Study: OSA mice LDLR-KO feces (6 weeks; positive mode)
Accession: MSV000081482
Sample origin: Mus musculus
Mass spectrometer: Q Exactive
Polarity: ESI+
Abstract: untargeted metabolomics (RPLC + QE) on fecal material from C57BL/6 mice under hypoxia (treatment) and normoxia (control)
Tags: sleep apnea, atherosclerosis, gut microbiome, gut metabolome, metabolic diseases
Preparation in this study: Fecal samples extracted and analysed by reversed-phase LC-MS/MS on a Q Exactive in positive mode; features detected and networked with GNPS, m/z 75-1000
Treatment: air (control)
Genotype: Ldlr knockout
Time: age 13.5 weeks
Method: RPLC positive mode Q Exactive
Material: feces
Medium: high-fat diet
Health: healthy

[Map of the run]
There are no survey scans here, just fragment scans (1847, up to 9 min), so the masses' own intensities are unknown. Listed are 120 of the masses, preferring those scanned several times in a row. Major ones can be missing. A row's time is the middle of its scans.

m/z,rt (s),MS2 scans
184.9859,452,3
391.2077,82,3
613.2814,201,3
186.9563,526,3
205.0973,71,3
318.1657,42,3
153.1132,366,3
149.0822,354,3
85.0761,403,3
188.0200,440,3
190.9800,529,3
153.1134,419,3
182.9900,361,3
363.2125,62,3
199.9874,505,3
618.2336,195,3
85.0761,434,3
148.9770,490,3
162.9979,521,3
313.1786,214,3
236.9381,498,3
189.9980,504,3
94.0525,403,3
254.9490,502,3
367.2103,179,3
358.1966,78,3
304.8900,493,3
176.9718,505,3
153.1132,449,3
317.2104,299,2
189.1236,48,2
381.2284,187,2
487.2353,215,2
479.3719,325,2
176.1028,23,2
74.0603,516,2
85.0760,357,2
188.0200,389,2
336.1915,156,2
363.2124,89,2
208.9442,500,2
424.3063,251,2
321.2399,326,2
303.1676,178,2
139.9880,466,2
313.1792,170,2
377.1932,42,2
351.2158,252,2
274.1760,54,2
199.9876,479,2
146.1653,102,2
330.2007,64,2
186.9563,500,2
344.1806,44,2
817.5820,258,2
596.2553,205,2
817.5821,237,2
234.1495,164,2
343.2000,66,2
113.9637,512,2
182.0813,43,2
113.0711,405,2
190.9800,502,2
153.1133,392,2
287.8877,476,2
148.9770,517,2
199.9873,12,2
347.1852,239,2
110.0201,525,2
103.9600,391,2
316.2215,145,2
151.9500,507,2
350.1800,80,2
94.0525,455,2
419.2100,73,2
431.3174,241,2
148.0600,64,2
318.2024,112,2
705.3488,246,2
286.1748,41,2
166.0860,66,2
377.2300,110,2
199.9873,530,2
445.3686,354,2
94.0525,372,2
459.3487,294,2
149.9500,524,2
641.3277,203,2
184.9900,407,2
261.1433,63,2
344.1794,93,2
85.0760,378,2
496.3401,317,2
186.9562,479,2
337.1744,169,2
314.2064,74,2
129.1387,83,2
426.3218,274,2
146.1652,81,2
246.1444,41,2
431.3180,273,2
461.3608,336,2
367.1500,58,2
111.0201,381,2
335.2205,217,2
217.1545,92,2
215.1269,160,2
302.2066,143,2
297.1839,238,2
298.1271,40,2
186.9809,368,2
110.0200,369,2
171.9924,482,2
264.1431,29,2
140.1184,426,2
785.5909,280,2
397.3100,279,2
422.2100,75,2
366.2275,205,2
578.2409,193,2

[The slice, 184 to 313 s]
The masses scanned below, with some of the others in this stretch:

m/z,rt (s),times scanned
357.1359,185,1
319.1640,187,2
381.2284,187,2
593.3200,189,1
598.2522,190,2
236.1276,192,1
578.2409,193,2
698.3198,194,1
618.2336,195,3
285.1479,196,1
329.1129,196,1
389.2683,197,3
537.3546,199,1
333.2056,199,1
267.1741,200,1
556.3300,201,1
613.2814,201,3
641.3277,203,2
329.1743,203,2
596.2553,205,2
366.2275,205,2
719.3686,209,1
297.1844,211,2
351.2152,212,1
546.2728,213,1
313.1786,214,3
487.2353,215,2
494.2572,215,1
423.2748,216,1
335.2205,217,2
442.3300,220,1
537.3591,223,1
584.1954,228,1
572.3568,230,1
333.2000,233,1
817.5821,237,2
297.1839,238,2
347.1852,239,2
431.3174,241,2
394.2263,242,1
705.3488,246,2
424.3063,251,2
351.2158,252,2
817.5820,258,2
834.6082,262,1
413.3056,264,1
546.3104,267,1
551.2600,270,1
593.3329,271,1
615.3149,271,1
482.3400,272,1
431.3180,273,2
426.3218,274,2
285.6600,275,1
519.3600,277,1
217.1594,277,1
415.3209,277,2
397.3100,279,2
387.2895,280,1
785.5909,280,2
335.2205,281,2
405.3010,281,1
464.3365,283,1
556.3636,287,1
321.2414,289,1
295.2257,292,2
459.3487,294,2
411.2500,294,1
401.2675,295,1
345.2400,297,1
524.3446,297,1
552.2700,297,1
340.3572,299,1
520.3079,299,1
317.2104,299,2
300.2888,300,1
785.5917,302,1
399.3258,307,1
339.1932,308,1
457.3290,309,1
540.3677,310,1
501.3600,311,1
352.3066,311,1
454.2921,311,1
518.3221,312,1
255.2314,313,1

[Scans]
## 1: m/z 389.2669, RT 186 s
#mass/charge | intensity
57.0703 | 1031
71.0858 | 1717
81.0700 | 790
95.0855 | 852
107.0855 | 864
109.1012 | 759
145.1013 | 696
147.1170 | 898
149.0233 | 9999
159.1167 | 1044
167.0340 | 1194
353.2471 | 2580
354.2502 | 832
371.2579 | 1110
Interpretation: Composition C24H37O4+; not identified further.
Peak formulas, by exact mass: m/z 57.0703 C4H9+; m/z 71.0858 C5H11+; m/z 81.0700 C6H9+; m/z 95.0855 C7H11+; m/z 107.0855 C8H11+; m/z 109.1012 C8H13+; m/z 145.1013 C11H13+; m/z 147.1170 C11H15+; m/z 149.0233 C8H5O3+; m/z 159.1167 C12H15+; m/z 167.0340 C8H7O4+; m/z 353.2471 C24H33O2+ (2 H2O lost); m/z 371.2579 C24H35O3+ (H2O lost)

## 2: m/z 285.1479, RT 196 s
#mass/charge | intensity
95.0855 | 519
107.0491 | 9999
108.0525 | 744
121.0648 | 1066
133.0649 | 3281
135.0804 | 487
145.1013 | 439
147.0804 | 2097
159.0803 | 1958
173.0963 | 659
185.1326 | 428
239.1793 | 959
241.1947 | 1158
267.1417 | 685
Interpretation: Composition C18H21O3+; not identified further.
Peak formulas, by exact mass: m/z 95.0855 C7H11+ (C11H10O3 lost); m/z 107.0491 C7H7O+ (C11H14O2 lost); m/z 121.0648 C8H9O+ (C10H12O2 lost); m/z 133.0649 C9H9O+ (C9H12O2 lost); m/z 135.0804 C9H11O+ (C9H10O2 lost); m/z 145.1013 C11H13+ (C7H8O3 lost); m/z 147.0804 C10H11O+ (C8H10O2 lost); m/z 159.0803 C11H11O+ (C7H10O2 lost); m/z 173.0963 C12H13O+ (C6H8O2 lost); m/z 185.1326 C14H17+ (C4H4O3 lost)

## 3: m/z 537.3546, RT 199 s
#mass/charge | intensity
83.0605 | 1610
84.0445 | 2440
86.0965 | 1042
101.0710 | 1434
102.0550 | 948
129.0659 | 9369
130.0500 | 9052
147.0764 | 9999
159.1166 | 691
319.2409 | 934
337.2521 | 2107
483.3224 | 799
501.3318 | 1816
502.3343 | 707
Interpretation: C29H48N2O7, seen as [M+H]+. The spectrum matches Gln-CA, CC(CCC(=O)NC(CCC(N)=O)C(=O)O)C1CCC2C3C(O)CC4CC(O)CCC4(C)C3CC(O)C12C (MSI level 2). Alternative with the same formula: Gln-aMCA (CC(CCC(=O)NC(CCC(N)=O)C(=O)O)C1CCC2C3C(O)C(O)C4CC(O)CCC4(C)C3CCC12C).
Peak formulas, by exact mass: m/z 83.0605 C4H7N2+; m/z 84.0445 C4H6NO+; m/z 101.0710 C4H9N2O+; m/z 102.0550 C4H8NO2+; m/z 129.0659 C5H9N2O2+; m/z 130.0500 C5H8NO3+; m/z 147.0764 C5H11N2O3+; m/z 159.1166 C12H15+; m/z 483.3224 C29H43N2O4+ (3 H2O lost); m/z 501.3318 C29H45N2O5+ (2 H2O lost)

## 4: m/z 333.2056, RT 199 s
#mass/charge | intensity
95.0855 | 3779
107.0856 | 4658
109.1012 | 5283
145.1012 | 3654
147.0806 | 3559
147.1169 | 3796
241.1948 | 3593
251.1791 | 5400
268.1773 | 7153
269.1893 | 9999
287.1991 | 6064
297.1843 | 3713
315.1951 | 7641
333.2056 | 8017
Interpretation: Likely formula C20H28O4 ([M+H]+, ion C20H29O4+).
Peak formulas, by exact mass: m/z 95.0855 C7H11+; m/z 107.0856 C8H11+; m/z 109.1012 C8H13+; m/z 145.1012 C11H13+ (C9H16O4 lost); m/z 147.0806 C10H11O+ (C10H18O3 lost); m/z 147.1169 C11H15+ (C9H14O4 lost); m/z 241.1948 C18H25+ (C2H4O4 lost); m/z 251.1791 C19H23+; m/z 269.1893 C19H25O+ (CH2O2 + H2O lost); m/z 287.1991 C19H27O2+ (CH2O2 lost); m/z 297.1843 C20H25O2+ (2 H2O lost); m/z 315.1951 C20H27O3+ (H2O lost); m/z 333.2056 precursor

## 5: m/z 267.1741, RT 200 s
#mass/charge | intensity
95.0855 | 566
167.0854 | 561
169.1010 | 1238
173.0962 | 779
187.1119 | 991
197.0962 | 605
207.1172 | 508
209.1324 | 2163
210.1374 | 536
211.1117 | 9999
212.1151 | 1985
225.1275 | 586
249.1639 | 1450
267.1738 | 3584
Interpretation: Composition C19H23O+; not identified further.
Peak formulas, by exact mass: m/z 95.0855 C7H11+ (C12H12O lost); m/z 167.0854 C13H11+ (C6H12O lost); m/z 169.1010 C13H13+ (C6H10O lost); m/z 173.0962 C12H13O+ (C7H10 lost); m/z 187.1119 C13H15O+ (C6H8 lost); m/z 197.0962 C14H13O+ (C5H10 lost); m/z 207.1172 C16H15+ (C3H8O lost); m/z 209.1324 C16H17+ (C3H6O lost); m/z 211.1117 C15H15O+ (C4H8 lost); m/z 225.1275 C16H17O+ (C3H6 lost); m/z 249.1639 C19H21+ (H2O lost); m/z 267.1738 precursor

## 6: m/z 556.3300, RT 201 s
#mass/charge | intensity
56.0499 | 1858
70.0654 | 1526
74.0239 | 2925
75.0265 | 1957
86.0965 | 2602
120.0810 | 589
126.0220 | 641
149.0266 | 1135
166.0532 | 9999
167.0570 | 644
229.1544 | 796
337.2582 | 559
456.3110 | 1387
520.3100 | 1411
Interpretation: Likely formula C29H49NO7S ([M+H]+, ion C29H50NO7S+). Likely class: Steroids and steroid derivatives.
Chance of each structure for C29H49NO7S [M+H]+: 0.15 CC(CCC(=O)NC(CCS(C)=O)C(=O)O)C1CCC2C3C(O)C(O)C4CC(O)CCC4(C)C3CCC12C (in silico); 0.85 none of these
Peak formulas, by exact mass: m/z 56.0499 C3H6N+; m/z 70.0654 C4H8N+; m/z 74.0239 C2H4NO2+; m/z 75.0265 C3H7S+; m/z 86.0965 C5H12N+; m/z 120.0810 C8H10N+; m/z 126.0220 C2H8NO3S+; m/z 149.0266 C5H9O3S+; m/z 166.0532 C5H12NO3S+; m/z 520.3100 C29H46NO5S+ (2 H2O lost)

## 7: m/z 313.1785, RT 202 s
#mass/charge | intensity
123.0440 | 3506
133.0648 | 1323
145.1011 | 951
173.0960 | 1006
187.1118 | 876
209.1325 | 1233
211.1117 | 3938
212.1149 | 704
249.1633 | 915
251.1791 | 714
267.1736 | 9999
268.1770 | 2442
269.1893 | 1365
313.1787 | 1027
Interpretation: Composition C20H25O3+; not identified further.
Peak formulas, by exact mass: m/z 123.0440 C7H7O2+ (C13H18O lost); m/z 133.0648 C9H9O+ (C11H16O2 lost); m/z 145.1011 C11H13+ (C9H12O3 lost); m/z 173.0960 C12H13O+ (C8H12O2 lost); m/z 187.1118 C13H15O+ (C7H10O2 lost); m/z 209.1325 C16H17+ (C4H8O3 lost); m/z 211.1117 C15H15O+ (C5H10O2 lost); m/z 249.1633 C19H21+ (CH2O2 + H2O lost); m/z 251.1791 C19H23+ (CH2O3 lost); m/z 267.1736 C19H23O+ (CH2O2 lost); m/z 269.1893 C19H25O+ (CO2 lost); m/z 313.1787 precursor

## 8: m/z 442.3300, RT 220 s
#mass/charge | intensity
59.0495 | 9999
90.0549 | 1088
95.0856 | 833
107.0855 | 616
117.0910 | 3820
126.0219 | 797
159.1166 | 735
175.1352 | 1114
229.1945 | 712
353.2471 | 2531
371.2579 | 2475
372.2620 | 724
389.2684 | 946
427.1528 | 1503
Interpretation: By mass alone: 159.1166 C12H15+, 107.0855 C8H11+, 95.0856 C7H11+, 90.0549 C3H8NO2+, 59.0495 C3H7O+. Tentative formulas, best first: C28H44NO3+, score 0.40; C21H49NO6P+, score 0.21. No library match.

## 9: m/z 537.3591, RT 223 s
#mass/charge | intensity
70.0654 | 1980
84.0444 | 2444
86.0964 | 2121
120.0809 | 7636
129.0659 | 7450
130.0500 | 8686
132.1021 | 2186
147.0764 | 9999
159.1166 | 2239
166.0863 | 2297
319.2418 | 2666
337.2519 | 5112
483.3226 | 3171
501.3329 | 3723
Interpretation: By mass alone: 159.1166 C12H15+, 130.0500 C5H8NO3+, 120.0809 C8H10N+, 86.0964 C5H12N+, 84.0444 C4H6NO+, 70.0654 C4H8N+. Possible markers: 120.0809 (phenylalanine immonium), 86.0964 (leucine or isoleucine immonium), 84.0444 (glutamate or glutamine fragment). No formula scored well. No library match.

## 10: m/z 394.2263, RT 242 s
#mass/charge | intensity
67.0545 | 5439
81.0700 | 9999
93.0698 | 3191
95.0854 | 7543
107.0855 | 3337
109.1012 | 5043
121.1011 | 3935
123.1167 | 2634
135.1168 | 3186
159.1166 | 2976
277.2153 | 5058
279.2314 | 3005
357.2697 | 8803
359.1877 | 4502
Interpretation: Likely formula C18H32O6S ([M+NH4]+, ion C18H36NO6S+).
Peak formulas, by exact mass: m/z 67.0545 C5H7+; m/z 81.0700 C6H9+; m/z 93.0698 C7H9+; m/z 95.0854 C7H11+; m/z 107.0855 C8H11+; m/z 109.1012 C8H13+; m/z 121.1011 C9H13+; m/z 123.1167 C9H15+; m/z 135.1168 C10H15+; m/z 159.1166 C12H15+; m/z 359.1877 C18H31O5S+ (H2O + NH3 lost)

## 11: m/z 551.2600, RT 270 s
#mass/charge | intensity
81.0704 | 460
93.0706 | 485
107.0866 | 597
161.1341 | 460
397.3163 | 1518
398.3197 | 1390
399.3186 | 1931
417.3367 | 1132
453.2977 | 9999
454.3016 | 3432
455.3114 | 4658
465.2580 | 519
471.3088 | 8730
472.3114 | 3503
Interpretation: Likely formula C27H44O8S ([M+Na]+, ion C27H44NaO8S+). Likely class: Steroids and steroid derivatives.
Peak formulas, by exact mass: m/z 81.0704 C6H9+; m/z 93.0706 C7H9+; m/z 107.0866 C8H11+; m/z 453.2977 C27H42NaO4+ (H2O4S lost); m/z 455.3114 C27H44NaO4+ (O4S lost); m/z 471.3088 C27H44NaO5+ (SO3 lost)

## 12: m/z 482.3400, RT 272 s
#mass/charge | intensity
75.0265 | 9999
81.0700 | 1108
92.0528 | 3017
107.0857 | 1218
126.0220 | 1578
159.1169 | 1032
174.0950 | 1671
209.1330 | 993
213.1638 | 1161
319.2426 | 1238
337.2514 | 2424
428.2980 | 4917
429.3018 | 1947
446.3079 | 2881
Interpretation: By mass alone: 159.1169 C12H15+, 107.0857 C8H11+, 81.0700 C6H9+. No formula scored well. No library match.

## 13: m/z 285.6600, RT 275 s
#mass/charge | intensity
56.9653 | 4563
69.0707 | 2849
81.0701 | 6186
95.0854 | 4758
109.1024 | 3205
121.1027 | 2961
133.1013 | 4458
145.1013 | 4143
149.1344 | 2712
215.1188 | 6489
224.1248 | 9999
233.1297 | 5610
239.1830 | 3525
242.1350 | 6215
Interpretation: By mass alone: 81.0701 C6H9+, 69.0707 C5H9+. No formula scored well. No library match.

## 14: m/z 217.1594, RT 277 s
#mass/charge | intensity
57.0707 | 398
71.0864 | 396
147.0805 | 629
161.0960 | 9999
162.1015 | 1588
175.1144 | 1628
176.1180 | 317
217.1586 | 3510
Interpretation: Composition C15H21O+; not identified further.
Peak formulas, by exact mass: m/z 147.0805 C10H11O+ (C5H10 lost); m/z 161.0960 C11H13O+ (C4H8 lost); m/z 217.1586 precursor

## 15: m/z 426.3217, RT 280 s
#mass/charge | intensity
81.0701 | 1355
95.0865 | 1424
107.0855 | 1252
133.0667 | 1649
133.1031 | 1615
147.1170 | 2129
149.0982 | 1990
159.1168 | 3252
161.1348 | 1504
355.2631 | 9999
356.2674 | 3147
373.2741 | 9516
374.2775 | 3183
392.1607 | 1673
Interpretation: [M+NH4]+ of C24H40O5; probably Muricholic acid, CC(CCC(=O)O)C1CCC2C3C(O)C(O)C4CC(O)CCC4(C)C3CCC12C or a near isomer. Likely class: Steroids and steroid derivatives. This scan alone may not settle the call.
Chance of each structure for C24H40O5 [M+NH4]+: 0.18 Muricholic acid, CC(CCC(=O)O)C1CCC2C3C(O)C(O)C4CC(O)CCC4(C)C3CCC12C; 0.12 3alpha,11beta,12beta-Trihydroxy-5beta-cholan-24-oic Acid, CC(CCC(=O)O)C1CCC2C3CCC4CC(O)CCC4(C)C3C(O)C(O)C12C; 0.08 3beta,5alpha,6beta-Trihydroxycholan-24-oic Acid, CC(CCC(=O)O)C1CCC2C3CC(O)C4(O)CC(O)CCC4(C)C3CCC12C; 0.06 6a,12a-Dihydroxylithocholic acid, CC(CCC(=O)O)C1CCC2C3CC(O)C4CC(O)CCC4(C)C3CC(O)C12C; 0.05 CC(CCC(=O)O)C1CCC2C3C(O)CC4CC(O)CCC4(C)C3C(O)CC12C; 0.51 none of these
Peak formulas, by exact mass: m/z 81.0701 C6H9+; m/z 95.0865 C7H11+; m/z 107.0855 C8H11+; m/z 147.1170 C11H15+; m/z 159.1168 C12H15+; m/z 355.2631 C24H35O2+; m/z 373.2741 C24H37O3+ (2 H2O + NH3 lost)

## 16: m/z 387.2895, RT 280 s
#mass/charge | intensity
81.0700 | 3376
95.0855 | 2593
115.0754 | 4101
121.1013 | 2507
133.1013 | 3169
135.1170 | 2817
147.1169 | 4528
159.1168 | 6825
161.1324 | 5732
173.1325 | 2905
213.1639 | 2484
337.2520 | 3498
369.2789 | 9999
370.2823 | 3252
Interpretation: Composition C25H39O3+; not identified further. Likely class: Steroids and steroid derivatives.
Peak formulas, by exact mass: m/z 81.0700 C6H9+; m/z 95.0855 C7H11+; m/z 115.0754 C6H11O2+; m/z 121.1013 C9H13+; m/z 133.1013 C10H13+; m/z 135.1170 C10H15+; m/z 147.1169 C11H15+; m/z 159.1168 C12H15+; m/z 161.1324 C12H17+; m/z 173.1325 C13H17+; m/z 213.1639 C16H21+ (C9H18O3 lost); m/z 337.2520 C24H33O+; m/z 369.2789 C25H37O2+ (H2O lost)

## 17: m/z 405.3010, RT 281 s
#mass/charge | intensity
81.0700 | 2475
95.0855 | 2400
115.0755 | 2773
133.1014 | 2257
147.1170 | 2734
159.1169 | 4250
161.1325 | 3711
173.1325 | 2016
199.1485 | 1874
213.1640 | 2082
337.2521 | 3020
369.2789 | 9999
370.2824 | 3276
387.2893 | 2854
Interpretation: Composition C25H41O4+; not identified further. Likely class: Steroids and steroid derivatives.
Peak formulas, by exact mass: m/z 81.0700 C6H9+; m/z 95.0855 C7H11+; m/z 115.0755 C6H11O2+; m/z 133.1014 C10H13+; m/z 147.1170 C11H15+; m/z 159.1169 C12H15+; m/z 161.1325 C12H17+; m/z 173.1325 C13H17+; m/z 199.1485 C15H19+; m/z 213.1640 C16H21+ (C9H20O4 lost); m/z 337.2521 C24H33O+; m/z 369.2789 C25H37O2+ (2 H2O lost); m/z 387.2893 C25H39O3+ (H2O lost)

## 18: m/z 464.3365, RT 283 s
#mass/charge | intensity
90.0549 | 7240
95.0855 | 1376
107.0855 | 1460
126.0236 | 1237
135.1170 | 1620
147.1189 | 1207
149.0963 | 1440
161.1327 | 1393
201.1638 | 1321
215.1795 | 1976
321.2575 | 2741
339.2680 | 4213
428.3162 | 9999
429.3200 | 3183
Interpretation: [M+H]+, C27H45NO5, C1(O)CCC2(C)C(CCC3C2CC(O)C2(C)C(C(C)CCC(=O)NC(C)C(=O)O)CCC32)C1, Ala-DCA [level 2] The spectrum does not separate it from Ala-HDCA (CC(NC(=O)CCC(C)C1CCC2C3CC(O)C4CC(O)CCC4(C)C3CCC12C)C(=O)O).
Peak formulas, by exact mass: m/z 90.0549 C3H8NO2+; m/z 95.0855 C7H11+; m/z 107.0855 C8H11+; m/z 135.1170 C10H15+; m/z 161.1327 C12H17+; m/z 201.1638 C15H21+; m/z 215.1795 C16H23+; m/z 321.2575 C24H33+; m/z 339.2680 C24H35O+; m/z 428.3162 C27H42NO3+ (2 H2O lost)

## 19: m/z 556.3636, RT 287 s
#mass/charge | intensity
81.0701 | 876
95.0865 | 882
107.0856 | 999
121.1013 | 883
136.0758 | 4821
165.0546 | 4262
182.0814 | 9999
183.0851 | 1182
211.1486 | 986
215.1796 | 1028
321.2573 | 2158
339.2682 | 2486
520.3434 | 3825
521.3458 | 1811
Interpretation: [M+H]+ of Tyr-DCA (C33H49NO6); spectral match. CC(CCC(=O)NC(Cc1ccc(O)cc1)C(=O)O)C1CCC2C3CCC4CC(O)CCC4(C)C3CC(O)C12C Ambiguous: Tyr-HDCA (CC(CCC(=O)NC(Cc1ccc(O)cc1)C(=O)O)C1CCC2C3CC(O)C4CC(O)CCC4(C)C3CCC12C) fits too.
Peak formulas, by exact mass: m/z 81.0701 C6H9+; m/z 95.0865 C7H11+; m/z 107.0856 C8H11+; m/z 121.1013 C9H13+; m/z 136.0758 C8H10NO+; m/z 165.0546 C9H9O3+; m/z 182.0814 C9H12NO3+; m/z 211.1486 C16H19+; m/z 215.1796 C16H23+; m/z 321.2573 C24H33+; m/z 339.2682 C24H35O+; m/z 520.3434 C33H46NO4+ (2 H2O lost)

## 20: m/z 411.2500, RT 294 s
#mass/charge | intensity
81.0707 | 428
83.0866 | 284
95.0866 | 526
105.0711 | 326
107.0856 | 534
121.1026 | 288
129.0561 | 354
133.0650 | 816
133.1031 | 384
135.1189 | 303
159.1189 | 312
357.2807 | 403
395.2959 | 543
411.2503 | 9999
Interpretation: Composition C24H36NaO4+; not identified further. Another ion of the same compound would help confirm this.
Peak formulas, by exact mass: m/z 81.0707 C6H9+; m/z 83.0866 C6H11+; m/z 95.0866 C7H11+; m/z 105.0711 C8H9+; m/z 107.0856 C8H11+; m/z 133.0650 C9H9O+; m/z 411.2503 precursor

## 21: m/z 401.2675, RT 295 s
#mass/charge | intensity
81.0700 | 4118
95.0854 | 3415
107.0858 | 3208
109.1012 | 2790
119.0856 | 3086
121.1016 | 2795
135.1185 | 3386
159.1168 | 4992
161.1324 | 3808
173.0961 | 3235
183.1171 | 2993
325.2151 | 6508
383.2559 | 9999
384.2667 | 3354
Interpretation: Composition C25H37O4+; not identified further.
Chance of each structure for C25H36O4 [M+H]+: 0.10 Neocyclocitrinol C, CC(=CC(O)C(C)O)C1CCC2C3=CC(=O)C4CC(=CCC(O)C4)C3CCC12C; 0.09 Cyclocitrinol, CC(O)C=CC(C)(O)C1CCC2C3=CC(=O)C4CC(=CCC(O)C4)C3CCC21C; 0.05 Isocyclocitrinol B, CC=CC(O)C(C)(O)C1CCC2C3=CC(=O)C4CC(=CCC(O)C4)C3CCC21C; 0.76 none of these
Peak formulas, by exact mass: m/z 81.0700 C6H9+; m/z 95.0854 C7H11+; m/z 107.0858 C8H11+; m/z 109.1012 C8H13+; m/z 119.0856 C9H11+; m/z 121.1016 C9H13+; m/z 159.1168 C12H15+; m/z 161.1324 C12H17+; m/z 173.0961 C12H13O+; m/z 183.1171 C14H15+; m/z 325.2151 C22H29O2+ (C3H8O2 lost); m/z 383.2559 C25H35O3+ (H2O lost); m/z 384.2667 C25H36O3+•

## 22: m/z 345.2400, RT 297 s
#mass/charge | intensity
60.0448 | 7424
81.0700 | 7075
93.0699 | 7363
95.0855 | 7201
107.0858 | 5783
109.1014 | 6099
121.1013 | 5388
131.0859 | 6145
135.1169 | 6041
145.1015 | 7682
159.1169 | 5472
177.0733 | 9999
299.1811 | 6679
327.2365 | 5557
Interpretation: Best ion formula, uncertain: C22H33O3+.
Peak formulas, by exact mass: m/z 81.0700 C6H9+; m/z 93.0699 C7H9+; m/z 95.0855 C7H11+; m/z 107.0858 C8H11+; m/z 109.1014 C8H13+; m/z 121.1013 C9H13+; m/z 131.0859 C10H11+; m/z 135.1169 C10H15+; m/z 145.1015 C11H13+; m/z 159.1169 C12H15+ (C10H18O3 lost)

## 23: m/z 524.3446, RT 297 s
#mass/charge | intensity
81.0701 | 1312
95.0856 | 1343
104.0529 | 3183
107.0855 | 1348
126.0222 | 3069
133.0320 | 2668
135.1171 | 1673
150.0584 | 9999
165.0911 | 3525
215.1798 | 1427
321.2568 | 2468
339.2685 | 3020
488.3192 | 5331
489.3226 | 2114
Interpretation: Likely formula C29H49NO5S ([M+H]+, ion C29H50NO5S+). Likely class: Steroids and steroid derivatives.
Chance of each structure for C29H49NO5S [M+H]+: 0.22 Met-DCA, CSCCC(NC(=O)CCC(C)C1CCC2C3CCC4CC(O)CCC4(C)C3CC(O)C12C)C(=O)O; 0.78 none of these
Peak formulas, by exact mass: m/z 81.0701 C6H9+; m/z 95.0856 C7H11+; m/z 104.0529 C4H10NS+; m/z 107.0855 C8H11+; m/z 126.0222 C2H8NO3S+; m/z 133.0320 C5H9O2S+; m/z 135.1171 C10H15+; m/z 150.0584 C5H12NO2S+; m/z 165.0911 C10H13O2+; m/z 215.1798 C16H23+; m/z 339.2685 C24H35O+; m/z 488.3192 C29H46NO3S+ (2 H2O lost)

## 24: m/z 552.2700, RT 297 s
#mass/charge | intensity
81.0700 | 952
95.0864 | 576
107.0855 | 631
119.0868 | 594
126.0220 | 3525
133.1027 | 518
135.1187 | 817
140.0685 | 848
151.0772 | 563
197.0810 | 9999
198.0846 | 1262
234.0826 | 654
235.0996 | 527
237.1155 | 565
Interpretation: By mass alone: 119.0868 C9H11+, 107.0855 C8H11+, 95.0864 C7H11+, 81.0700 C6H9+. No formula scored well. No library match.

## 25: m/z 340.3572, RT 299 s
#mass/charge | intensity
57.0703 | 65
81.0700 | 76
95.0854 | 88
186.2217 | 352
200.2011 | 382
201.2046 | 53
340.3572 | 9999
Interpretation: Composition C22H46NO+; not identified further.
Peak formulas, by exact mass: m/z 57.0703 C4H9+; m/z 81.0700 C6H9+; m/z 95.0854 C7H11+; m/z 186.2217 C12H28N+ (C10H18O lost); m/z 200.2011 C12H26NO+ (C10H20 lost); m/z 340.3572 precursor

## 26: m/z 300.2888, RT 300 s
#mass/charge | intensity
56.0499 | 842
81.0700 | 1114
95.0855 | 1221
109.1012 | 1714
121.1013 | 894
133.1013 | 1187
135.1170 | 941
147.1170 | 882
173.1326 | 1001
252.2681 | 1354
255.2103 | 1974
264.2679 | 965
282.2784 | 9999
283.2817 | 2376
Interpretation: Level 3: C18H37NO2 | [M+H]+ | SPB 18:1;O2 or isomer. Class: sphingoid base.
Peak formulas, by exact mass: m/z 56.0499 C3H6N+; m/z 81.0700 C6H9+; m/z 95.0855 C7H11+; m/z 109.1012 C8H13+; m/z 121.1013 C9H13+; m/z 135.1170 C10H15+; m/z 252.2681 C17H34N+ (CH4O2 lost); m/z 264.2679 C18H34N+ (2 H2O lost); m/z 282.2784 C18H36NO+ (H2O lost)

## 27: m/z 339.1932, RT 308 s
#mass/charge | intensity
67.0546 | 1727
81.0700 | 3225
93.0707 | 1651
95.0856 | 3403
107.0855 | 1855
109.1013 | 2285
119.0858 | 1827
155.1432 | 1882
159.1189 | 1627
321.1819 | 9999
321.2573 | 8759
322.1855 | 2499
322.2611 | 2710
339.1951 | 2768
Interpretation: [M+Na]+ of C20H28O3; best candidate, uncertain: CC(C)(O)c1ccc2c(c1)CCC1C(C)(C(=O)O)CCCC21C.
Chance of each structure for C20H28O3 [M+Na]+: 0.52 CC(C)(O)c1ccc2c(c1)CCC1C(C)(C(=O)O)CCCC21C; 0.10 CC(C)c1ccc2c(c1)C(O)CC1C(C)(C(=O)O)CCCC21C; 0.03 CC(C)c1ccc2c(c1)CCC1C(C)(C(=O)O)CC(O)CC21C; 0.35 none of these
Peak formulas, by exact mass: m/z 67.0546 C5H7+; m/z 81.0700 C6H9+; m/z 93.0707 C7H9+; m/z 95.0856 C7H11+; m/z 107.0855 C8H11+; m/z 109.1013 C8H13+; m/z 119.0858 C9H11+; m/z 155.1432 C10H19O+ (C10H9NaO2 lost); m/z 321.1819 C20H26NaO2+ (H2O lost); m/z 339.1951 precursor

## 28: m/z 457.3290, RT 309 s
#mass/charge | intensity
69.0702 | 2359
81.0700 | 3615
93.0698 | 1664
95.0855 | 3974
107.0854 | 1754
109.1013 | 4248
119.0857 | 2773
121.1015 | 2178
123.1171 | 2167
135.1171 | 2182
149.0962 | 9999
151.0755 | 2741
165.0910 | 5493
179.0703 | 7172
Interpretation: Composition C29H45O4+; not identified further.
Peak formulas, by exact mass: m/z 69.0702 C5H9+; m/z 81.0700 C6H9+; m/z 93.0698 C7H9+; m/z 95.0855 C7H11+; m/z 107.0854 C8H11+; m/z 109.1013 C8H13+; m/z 119.0857 C9H11+; m/z 121.1015 C9H13+; m/z 123.1171 C9H15+; m/z 135.1171 C10H15+; m/z 149.0962 C10H13O+; m/z 151.0755 C9H11O2+; m/z 165.0910 C10H13O2+; m/z 179.0703 C10H11O3+

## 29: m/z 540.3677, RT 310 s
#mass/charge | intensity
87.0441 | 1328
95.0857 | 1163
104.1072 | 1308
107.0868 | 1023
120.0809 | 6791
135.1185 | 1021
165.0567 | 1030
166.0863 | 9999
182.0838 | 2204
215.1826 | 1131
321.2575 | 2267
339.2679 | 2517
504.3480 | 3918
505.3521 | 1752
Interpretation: Level 2: Phenylalanine conjugated chenodeoxycholic acid | C33H49NO5 | [M+H]+ | CC(CCC(=O)NC(Cc1ccccc1)C(=O)O)C1CCC2C3C(O)CC4CC(O)CCC4(C)C3CCC12C. Belongs to Lipids and lipid-like molecules / Steroids and steroid derivatives.
Peak formulas, by exact mass: m/z 95.0857 C7H11+; m/z 104.1072 C5H14NO+; m/z 107.0868 C8H11+; m/z 120.0809 C8H10N+ phenylalanine immonium; m/z 165.0567 C12H7N+•; m/z 166.0863 C9H12NO2+ (*NC(Cc1ccccc1)C(=O)O); m/z 321.2575 C24H33+; m/z 339.2679 C24H35O+; m/z 504.3480 C33H46NO3+ (2 H2O lost)

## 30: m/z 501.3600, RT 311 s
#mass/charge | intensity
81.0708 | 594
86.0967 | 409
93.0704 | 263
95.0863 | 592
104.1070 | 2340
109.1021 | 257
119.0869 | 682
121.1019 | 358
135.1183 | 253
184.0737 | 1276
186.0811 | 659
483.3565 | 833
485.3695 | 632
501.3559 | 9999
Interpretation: By mass alone: 121.1019 C9H13+, 109.1021 C8H13+, 104.1070 C5H14NO+, 95.0863 C7H11+, 93.0704 C7H9+, 86.0967 C5H12N+, 81.0708 C6H9+. Possible markers: 104.1070 (choline). No formula scored well. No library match.

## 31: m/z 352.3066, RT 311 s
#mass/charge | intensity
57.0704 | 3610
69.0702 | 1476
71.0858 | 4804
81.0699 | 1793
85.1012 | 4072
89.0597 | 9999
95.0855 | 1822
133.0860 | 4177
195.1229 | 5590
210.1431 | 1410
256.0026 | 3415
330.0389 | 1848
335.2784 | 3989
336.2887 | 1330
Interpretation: Likely formula C18H38O5 ([M+NH4]+, ion C18H42NO5+). Likely class: Organooxygen compounds.
Chance of each structure for C18H38O5 [M+NH4]+: 0.44 2-[2-[2-(2-decoxyethoxy)ethoxy]ethoxy]ethanol, CCCCCCCCCCOCCOCCOCCOCCO; 0.04 2-[2-[2-[2-(8-methylnonoxy)ethoxy]ethoxy]ethoxy]ethanol, CC(C)CCCCCCCOCCOCCOCCOCCO; 0.52 none of these
Peak formulas, by exact mass: m/z 57.0704 C4H9+; m/z 69.0702 C5H9+; m/z 71.0858 C5H11+; m/z 81.0699 C6H9+; m/z 85.1012 C6H13+; m/z 95.0855 C7H11+; m/z 195.1229 C8H19O5+ (C10H23N lost); m/z 335.2784 C18H39O5+ (NH3 lost)

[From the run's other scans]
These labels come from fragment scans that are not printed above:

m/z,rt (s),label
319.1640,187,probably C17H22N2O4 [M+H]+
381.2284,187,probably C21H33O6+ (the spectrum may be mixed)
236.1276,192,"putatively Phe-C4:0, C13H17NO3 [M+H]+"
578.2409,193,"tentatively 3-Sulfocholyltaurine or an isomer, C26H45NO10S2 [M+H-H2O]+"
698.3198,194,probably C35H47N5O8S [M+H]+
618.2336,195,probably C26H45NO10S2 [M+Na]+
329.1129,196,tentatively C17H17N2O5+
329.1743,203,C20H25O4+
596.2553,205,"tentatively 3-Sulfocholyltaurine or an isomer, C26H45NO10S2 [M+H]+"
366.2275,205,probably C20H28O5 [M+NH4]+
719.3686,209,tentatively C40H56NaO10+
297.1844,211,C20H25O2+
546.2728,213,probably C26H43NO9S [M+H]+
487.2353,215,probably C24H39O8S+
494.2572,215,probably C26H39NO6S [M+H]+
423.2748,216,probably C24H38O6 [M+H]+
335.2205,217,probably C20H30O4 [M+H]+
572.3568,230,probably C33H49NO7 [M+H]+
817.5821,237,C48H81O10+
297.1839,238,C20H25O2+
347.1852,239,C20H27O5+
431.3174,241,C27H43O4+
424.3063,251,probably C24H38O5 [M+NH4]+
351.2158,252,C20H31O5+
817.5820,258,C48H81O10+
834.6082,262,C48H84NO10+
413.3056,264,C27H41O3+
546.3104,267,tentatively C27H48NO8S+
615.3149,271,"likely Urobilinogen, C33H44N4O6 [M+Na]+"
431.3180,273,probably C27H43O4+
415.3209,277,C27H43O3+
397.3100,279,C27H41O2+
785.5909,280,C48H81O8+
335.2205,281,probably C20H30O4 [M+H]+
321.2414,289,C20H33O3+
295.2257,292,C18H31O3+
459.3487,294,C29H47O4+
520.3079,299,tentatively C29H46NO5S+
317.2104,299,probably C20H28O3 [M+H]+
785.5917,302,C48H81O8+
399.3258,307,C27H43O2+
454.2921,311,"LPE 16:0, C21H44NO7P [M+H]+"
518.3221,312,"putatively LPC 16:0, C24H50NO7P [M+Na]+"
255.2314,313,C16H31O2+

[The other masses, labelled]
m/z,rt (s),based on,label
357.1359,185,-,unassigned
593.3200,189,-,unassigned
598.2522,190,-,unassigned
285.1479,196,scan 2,C18H21O3+
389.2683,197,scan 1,C24H37O4+
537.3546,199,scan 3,"putatively Gln-CA or an isomer, C29H48N2O7 [M+H]+"
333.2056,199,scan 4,probably C20H28O4 [M+H]+
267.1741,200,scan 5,C19H23O+
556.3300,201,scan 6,probably C29H49NO7S [M+H]+
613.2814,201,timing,probably [M+NH4]+ of the molecule that gives 596.2553 (tentatively 3-Sulfocholyltaurine or an isomer)
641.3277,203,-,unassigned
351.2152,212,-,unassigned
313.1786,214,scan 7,C20H25O3+
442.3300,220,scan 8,unassigned
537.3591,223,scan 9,unassigned
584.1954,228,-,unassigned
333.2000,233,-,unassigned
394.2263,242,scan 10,probably C18H32O6S [M+NH4]+
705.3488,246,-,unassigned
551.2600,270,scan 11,probably C27H44O8S [M+Na]+
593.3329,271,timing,probably [M+H]+ of the molecule that gives 615.3149 (likely Urobilinogen)
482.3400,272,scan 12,unassigned
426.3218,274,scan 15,"likely Muricholic acid or an isomer, C24H40O5 [M+NH4]+"
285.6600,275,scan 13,unassigned
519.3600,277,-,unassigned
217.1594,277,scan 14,C15H21O+
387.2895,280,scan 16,C25H39O3+
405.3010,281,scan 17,C25H41O4+
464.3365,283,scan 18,"putatively Ala-DCA or an isomer, C27H45NO5 [M+H]+"
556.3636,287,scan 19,"putatively Tyr-DCA or an isomer, C33H49NO6 [M+H]+"
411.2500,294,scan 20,probably C24H36NaO4+
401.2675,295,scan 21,C25H37O4+
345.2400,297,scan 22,tentatively C22H33O3+
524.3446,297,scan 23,probably C29H49NO5S [M+H]+
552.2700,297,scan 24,unassigned
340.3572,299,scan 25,C22H46NO+
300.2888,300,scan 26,"tentatively SPB 18:1;O2 or an isomer, C18H37NO2 [M+H]+"
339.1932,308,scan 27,"tentatively CC(C)(O)c1ccc2c(c1)CCC1C(C)(C(=O)O)CCCC21C, C20H28O3 [M+Na]+"
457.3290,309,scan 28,C29H45O4+
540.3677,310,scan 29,"putatively Phenylalanine conjugated chenodeoxycholic acid, C33H49NO5 [M+H]+"
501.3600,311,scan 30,unassigned
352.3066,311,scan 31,probably C18H38O5 [M+NH4]+

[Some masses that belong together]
- At 205 s, 2 masses probably come from one molecule, tentatively 3-Sulfocholyltaurine or an isomer (C26H45NO10S2): 596.2553 [M+H]+ and 613.2814 [M+NH4]+.
- At 271 s, 2 masses probably come from one molecule, likely Urobilinogen (C33H44N4O6): 615.3149 [M+Na]+ and 593.3329 [M+H]+.